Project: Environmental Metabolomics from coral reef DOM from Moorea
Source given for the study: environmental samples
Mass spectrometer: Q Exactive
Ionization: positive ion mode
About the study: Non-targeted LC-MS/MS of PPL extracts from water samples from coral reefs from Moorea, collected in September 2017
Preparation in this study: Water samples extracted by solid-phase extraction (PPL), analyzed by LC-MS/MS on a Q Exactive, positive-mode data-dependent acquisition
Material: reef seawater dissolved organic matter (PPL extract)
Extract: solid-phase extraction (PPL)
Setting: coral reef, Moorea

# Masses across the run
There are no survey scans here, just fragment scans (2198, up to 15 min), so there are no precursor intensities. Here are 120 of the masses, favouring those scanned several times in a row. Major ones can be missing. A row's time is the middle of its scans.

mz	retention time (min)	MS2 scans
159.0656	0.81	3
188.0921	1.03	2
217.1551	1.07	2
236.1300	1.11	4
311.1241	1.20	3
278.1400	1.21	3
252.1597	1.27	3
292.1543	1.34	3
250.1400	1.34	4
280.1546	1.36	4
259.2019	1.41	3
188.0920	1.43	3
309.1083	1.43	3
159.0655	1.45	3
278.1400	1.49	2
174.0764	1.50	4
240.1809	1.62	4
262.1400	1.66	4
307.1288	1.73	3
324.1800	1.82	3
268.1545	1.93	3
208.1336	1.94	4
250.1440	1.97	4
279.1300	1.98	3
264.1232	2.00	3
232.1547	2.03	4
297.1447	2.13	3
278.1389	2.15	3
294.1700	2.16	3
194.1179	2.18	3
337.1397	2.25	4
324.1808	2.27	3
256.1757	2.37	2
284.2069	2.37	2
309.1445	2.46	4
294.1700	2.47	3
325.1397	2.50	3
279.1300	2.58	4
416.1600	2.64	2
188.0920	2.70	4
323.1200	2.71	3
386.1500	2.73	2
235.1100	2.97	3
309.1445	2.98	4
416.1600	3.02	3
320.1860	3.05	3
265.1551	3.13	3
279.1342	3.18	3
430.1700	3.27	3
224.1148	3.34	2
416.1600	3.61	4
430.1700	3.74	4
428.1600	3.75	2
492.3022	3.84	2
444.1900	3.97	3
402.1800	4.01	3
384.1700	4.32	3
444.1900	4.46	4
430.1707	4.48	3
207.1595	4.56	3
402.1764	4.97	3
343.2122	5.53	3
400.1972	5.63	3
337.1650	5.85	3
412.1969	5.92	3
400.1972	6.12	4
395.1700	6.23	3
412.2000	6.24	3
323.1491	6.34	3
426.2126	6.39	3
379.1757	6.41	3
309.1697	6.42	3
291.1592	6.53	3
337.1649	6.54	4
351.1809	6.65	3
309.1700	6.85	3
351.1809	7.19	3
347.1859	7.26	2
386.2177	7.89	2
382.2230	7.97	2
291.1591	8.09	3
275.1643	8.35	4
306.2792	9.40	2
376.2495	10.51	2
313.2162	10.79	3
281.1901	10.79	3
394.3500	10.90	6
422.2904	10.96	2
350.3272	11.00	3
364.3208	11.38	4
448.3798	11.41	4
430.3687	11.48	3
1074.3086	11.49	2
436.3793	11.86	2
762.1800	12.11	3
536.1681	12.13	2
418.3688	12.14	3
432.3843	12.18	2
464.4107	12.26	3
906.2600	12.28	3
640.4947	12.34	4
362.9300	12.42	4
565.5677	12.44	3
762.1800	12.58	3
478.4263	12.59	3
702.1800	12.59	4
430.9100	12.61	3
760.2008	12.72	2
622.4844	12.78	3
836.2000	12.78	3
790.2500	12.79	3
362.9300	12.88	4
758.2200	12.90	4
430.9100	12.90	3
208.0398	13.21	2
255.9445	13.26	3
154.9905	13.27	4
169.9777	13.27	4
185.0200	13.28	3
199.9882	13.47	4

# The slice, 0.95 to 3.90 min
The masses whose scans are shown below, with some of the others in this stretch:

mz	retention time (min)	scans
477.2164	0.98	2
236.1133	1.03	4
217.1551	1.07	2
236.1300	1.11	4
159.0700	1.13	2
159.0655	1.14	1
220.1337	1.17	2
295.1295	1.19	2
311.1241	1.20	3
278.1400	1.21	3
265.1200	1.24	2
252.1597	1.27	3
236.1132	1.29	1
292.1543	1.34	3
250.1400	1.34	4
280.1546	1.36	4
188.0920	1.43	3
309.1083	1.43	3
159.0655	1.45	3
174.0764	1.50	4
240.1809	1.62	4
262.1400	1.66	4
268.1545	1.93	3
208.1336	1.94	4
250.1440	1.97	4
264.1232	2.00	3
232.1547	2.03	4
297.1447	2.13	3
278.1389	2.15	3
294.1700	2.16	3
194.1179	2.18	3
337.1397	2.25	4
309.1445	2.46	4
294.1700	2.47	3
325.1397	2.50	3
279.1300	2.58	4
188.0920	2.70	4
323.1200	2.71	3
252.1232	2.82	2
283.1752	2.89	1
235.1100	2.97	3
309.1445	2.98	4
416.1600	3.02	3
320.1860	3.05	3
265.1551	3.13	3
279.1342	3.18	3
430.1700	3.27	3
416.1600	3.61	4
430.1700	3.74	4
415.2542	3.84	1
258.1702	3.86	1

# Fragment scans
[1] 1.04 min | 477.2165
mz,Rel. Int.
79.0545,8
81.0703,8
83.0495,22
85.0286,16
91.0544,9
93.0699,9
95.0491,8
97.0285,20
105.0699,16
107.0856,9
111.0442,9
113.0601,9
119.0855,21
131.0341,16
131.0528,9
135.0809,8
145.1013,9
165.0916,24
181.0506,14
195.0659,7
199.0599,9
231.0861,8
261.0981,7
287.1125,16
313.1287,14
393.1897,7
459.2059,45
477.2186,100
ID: Low-mass fragments fit 165.0916 C10H13O2+, 145.1013 C11H13+, 135.0809 C9H11O+, 131.0341 C5H7O4+, 119.0855 C9H11+, 113.0601 C6H9O2+, 111.0442 C6H7O2+, 107.0856 C8H11+, 105.0699 C8H9+, 97.0285 C5H5O2+, 95.0491 C6H7O+, 93.0699 C7H9+, 91.0544 C7H7+, 85.0286 C4H5O2+, 83.0495 C5H7O+, 81.0703 C6H9+, 79.0545 C6H7+. Possible markers: 91.0544 (benzyl or tropylium).

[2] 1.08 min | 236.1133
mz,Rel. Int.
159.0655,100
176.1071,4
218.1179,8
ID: Low-mass fragments fit 159.0655 C7H11O4+.

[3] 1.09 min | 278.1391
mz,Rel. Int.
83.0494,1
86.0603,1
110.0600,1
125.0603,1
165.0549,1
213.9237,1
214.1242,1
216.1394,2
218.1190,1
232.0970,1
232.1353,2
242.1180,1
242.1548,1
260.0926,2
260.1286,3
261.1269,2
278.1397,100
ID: Low-mass fragments fit 125.0603 C7H9O2+, 110.0600 C6H8NO+, 86.0603 C4H8NO+, 83.0494 C5H7O+.

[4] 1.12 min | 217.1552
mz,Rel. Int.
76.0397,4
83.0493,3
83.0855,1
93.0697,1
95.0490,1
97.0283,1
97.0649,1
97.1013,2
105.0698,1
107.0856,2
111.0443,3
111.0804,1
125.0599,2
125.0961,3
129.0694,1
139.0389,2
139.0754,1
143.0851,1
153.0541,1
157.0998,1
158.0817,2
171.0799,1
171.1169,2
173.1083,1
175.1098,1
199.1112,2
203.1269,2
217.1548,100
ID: Low-mass fragments fit 158.0817 C7H12NO3+, 125.0961 C8H13O+, 111.0804 C7H11O+, 107.0856 C8H11+, 97.1013 C7H13+, 97.0649 C6H9O+, 95.0490 C6H7O+, 93.0697 C7H9+, 83.0855 C6H11+, 83.0493 C5H7O+, 76.0397 C2H6NO2+.

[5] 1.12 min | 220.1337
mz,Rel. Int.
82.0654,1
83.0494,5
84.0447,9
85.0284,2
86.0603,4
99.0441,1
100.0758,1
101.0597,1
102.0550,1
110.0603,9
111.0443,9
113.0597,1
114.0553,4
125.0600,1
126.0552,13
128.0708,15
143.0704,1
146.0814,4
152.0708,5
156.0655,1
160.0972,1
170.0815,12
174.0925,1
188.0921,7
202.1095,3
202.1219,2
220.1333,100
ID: Low-mass fragments fit 152.0708 C8H10NO2+, 128.0708 C6H10NO2+, 126.0552 C6H8NO2+, 114.0553 C5H8NO2+, 111.0443 C6H7O2+, 110.0603 C6H8NO+, 100.0758 C5H10NO+, 99.0441 C5H7O2+, 86.0603 C4H8NO+, 85.0284 C4H5O2+, 84.0447 C4H6NO+, 83.0494 C5H7O+, 82.0654 C5H8N+. Possible markers: 84.0447 (glutamate or glutamine fragment).

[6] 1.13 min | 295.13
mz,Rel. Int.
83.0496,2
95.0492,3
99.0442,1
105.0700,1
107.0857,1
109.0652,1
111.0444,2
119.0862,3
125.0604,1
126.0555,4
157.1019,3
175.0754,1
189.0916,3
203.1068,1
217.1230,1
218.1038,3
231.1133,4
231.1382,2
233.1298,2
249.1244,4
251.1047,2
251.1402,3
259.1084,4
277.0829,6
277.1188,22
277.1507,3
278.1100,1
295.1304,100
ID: Low-mass fragments fit 157.1019 C12H13+, 126.0555 C6H8NO2+, 125.0604 C7H9O2+, 119.0862 C9H11+, 111.0444 C6H7O2+, 109.0652 C7H9O+, 107.0857 C8H11+, 105.0700 C8H9+, 99.0442 C5H7O2+, 95.0492 C6H7O+, 83.0496 C5H7O+.

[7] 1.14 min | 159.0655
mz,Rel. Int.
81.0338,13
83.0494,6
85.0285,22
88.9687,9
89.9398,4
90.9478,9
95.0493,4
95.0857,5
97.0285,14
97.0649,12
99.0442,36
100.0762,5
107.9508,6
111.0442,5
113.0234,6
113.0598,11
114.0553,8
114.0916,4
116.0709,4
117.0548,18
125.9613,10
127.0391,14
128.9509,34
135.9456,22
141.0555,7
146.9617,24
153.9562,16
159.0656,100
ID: Low-mass fragments fit 127.0391 C6H7O3+, 117.0548 C5H9O3+, 114.0553 C5H8NO2+, 113.0598 C6H9O2+, 113.0234 C5H5O3+, 111.0442 C6H7O2+, 99.0442 C5H7O2+, 97.0649 C6H9O+, 97.0285 C5H5O2+, 95.0493 C6H7O+, 85.0285 C4H5O2+, 83.0494 C5H7O+, 81.0338 C5H5O+.

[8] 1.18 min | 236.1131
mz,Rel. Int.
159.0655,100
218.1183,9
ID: Low-mass fragments fit 159.0655 C7H11O4+.

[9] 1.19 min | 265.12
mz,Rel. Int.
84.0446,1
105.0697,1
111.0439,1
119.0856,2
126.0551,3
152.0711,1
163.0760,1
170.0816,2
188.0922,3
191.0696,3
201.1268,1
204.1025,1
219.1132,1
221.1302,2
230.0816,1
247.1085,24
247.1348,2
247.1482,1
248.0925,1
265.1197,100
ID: Low-mass fragments fit 170.0816 C8H12NO3+, 152.0711 C8H10NO2+, 126.0551 C6H8NO2+, 119.0856 C9H11+, 105.0697 C8H9+, 84.0446 C4H6NO+.

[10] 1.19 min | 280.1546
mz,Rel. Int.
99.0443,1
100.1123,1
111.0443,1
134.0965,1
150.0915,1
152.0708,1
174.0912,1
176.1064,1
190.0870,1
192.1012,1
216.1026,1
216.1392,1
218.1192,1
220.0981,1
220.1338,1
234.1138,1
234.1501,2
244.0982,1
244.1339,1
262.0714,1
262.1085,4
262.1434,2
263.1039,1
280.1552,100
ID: Low-mass fragments fit 152.0708 C8H10NO2+, 150.0915 C9H12NO+, 134.0965 C9H12N+, 111.0443 C6H7O2+, 100.1123 C6H14N+, 99.0443 C5H7O2+.

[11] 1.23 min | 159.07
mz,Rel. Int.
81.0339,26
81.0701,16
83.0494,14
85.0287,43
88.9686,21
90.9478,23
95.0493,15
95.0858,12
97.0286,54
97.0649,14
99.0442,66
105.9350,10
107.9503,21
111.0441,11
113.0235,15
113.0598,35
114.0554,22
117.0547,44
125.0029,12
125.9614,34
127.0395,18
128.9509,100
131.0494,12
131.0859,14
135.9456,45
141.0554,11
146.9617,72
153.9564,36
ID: Reads as inorganic or metal-containing ion. A better scan would help confirm this. (p = 0.78)

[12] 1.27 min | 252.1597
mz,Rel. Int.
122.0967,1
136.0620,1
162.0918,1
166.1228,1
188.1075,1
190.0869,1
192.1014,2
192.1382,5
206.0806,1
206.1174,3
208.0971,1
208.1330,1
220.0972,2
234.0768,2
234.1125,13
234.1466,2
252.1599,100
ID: Low-mass fragments fit 166.1228 C10H16NO+, 122.0967 C8H12N+.

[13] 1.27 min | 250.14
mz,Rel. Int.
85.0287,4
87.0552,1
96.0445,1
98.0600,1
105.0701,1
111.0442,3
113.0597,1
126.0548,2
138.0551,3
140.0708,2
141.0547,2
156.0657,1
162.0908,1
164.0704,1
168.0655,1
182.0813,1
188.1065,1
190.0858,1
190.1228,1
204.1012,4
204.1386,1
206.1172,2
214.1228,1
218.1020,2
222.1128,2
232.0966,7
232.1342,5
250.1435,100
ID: Low-mass fragments fit 156.0657 C7H10NO3+, 141.0547 C7H9O3+, 140.0708 C7H10NO2+, 126.0548 C6H8NO2+, 113.0597 C6H9O2+, 111.0442 C6H7O2+, 98.0600 C5H8NO+, 96.0445 C5H6NO+, 87.0552 C3H7N2O+, 85.0287 C4H5O2+.

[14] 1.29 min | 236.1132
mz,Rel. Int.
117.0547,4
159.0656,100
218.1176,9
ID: Low-mass fragments fit 159.0656 C7H11O4+.

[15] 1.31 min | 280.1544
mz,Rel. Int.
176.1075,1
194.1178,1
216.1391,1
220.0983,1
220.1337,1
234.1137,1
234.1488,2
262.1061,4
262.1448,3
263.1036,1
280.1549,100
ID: Unassigned.

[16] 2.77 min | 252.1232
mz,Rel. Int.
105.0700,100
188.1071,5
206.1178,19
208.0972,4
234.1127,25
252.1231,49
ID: C13H17NO4, [M+H]+, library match (level 2). SMILES O=C(O)CCC(NCCc1ccccc1)C(=O)O.
Peaks:
252.1231 C13H18NO4+ (precursor)
234.1127 C13H16NO3+
206.1178 C12H16NO2+
188.1071 C12H14NO+
105.0700 C8H9+

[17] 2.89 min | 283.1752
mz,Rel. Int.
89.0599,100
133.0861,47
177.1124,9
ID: Putatively Hexaethylene glycol (C12H26O7, [M+H]+): C(CO)OCCOCCOCCOCCOCCO. Class: Organic oxygen compounds / Organooxygen compounds.
Peaks:
177.1124 C8H17O4+
133.0861 C6H13O3+
89.0599 C4H9O2+

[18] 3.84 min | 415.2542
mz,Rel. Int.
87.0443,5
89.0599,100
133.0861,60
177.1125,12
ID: C18H38O10, [M+H]+: Nonaethylene glycol or an isomer (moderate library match). OCCOCCOCCOCCOCCOCCOCCOCCOCCO. Compound class: Organic oxygen compounds > Organooxygen compounds.
Peaks:
177.1125 C8H17O4+
133.0861 C6H13O3+
89.0599 C4H9O2+
87.0443 C4H7O2+

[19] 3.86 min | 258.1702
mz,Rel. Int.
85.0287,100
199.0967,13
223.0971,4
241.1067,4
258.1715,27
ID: [M+H]+ of CAR 6:1, C13H23NO4 (rule-based lipid annotation). Double-bond position and branching are not determined.
Peaks:
258.1715 C13H24NO4+ (precursor)
199.0967 C10H15O4+
85.0287 C4H5O2+

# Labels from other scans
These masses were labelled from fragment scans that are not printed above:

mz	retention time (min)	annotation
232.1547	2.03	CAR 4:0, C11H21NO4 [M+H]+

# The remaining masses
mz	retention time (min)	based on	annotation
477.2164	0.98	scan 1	unknown
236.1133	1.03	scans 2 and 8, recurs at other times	unknown (perhaps background, or a peak's tail)
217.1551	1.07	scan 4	unknown
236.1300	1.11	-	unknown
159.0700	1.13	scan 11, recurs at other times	probably an inorganic or metal-containing ion (perhaps background, or a peak's tail)
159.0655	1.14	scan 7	unknown
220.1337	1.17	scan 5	unknown
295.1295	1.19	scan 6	unknown
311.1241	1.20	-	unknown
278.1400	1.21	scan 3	unknown
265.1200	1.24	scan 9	unknown
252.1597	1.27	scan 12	unknown
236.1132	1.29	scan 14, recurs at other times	unknown (perhaps background, or a peak's tail)
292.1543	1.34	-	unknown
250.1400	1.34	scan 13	unknown
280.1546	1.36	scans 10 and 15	unknown
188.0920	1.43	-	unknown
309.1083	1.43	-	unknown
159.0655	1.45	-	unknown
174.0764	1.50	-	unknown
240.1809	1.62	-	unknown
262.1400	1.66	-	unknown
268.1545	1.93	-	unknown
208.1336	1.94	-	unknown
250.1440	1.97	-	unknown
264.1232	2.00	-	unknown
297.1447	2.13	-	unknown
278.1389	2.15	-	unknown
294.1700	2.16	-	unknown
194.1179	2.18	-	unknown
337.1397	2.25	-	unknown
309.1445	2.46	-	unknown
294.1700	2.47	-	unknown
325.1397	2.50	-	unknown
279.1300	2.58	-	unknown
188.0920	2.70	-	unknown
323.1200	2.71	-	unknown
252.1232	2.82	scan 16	putatively O=C(O)CCC(NCCc1ccccc1)C(=O)O, C13H17NO4 [M+H]+
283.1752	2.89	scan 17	putatively Hexaethylene glycol, C12H26O7 [M+H]+, usually a lab contaminant
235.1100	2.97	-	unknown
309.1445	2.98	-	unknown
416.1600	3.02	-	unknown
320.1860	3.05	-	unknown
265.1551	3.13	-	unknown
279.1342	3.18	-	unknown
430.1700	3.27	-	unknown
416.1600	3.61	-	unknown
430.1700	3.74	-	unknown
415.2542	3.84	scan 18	tentatively Nonaethylene glycol or an isomer, C18H38O10 [M+H]+, usually a lab contaminant
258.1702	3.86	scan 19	CAR 6:1, C13H23NO4 [M+H]+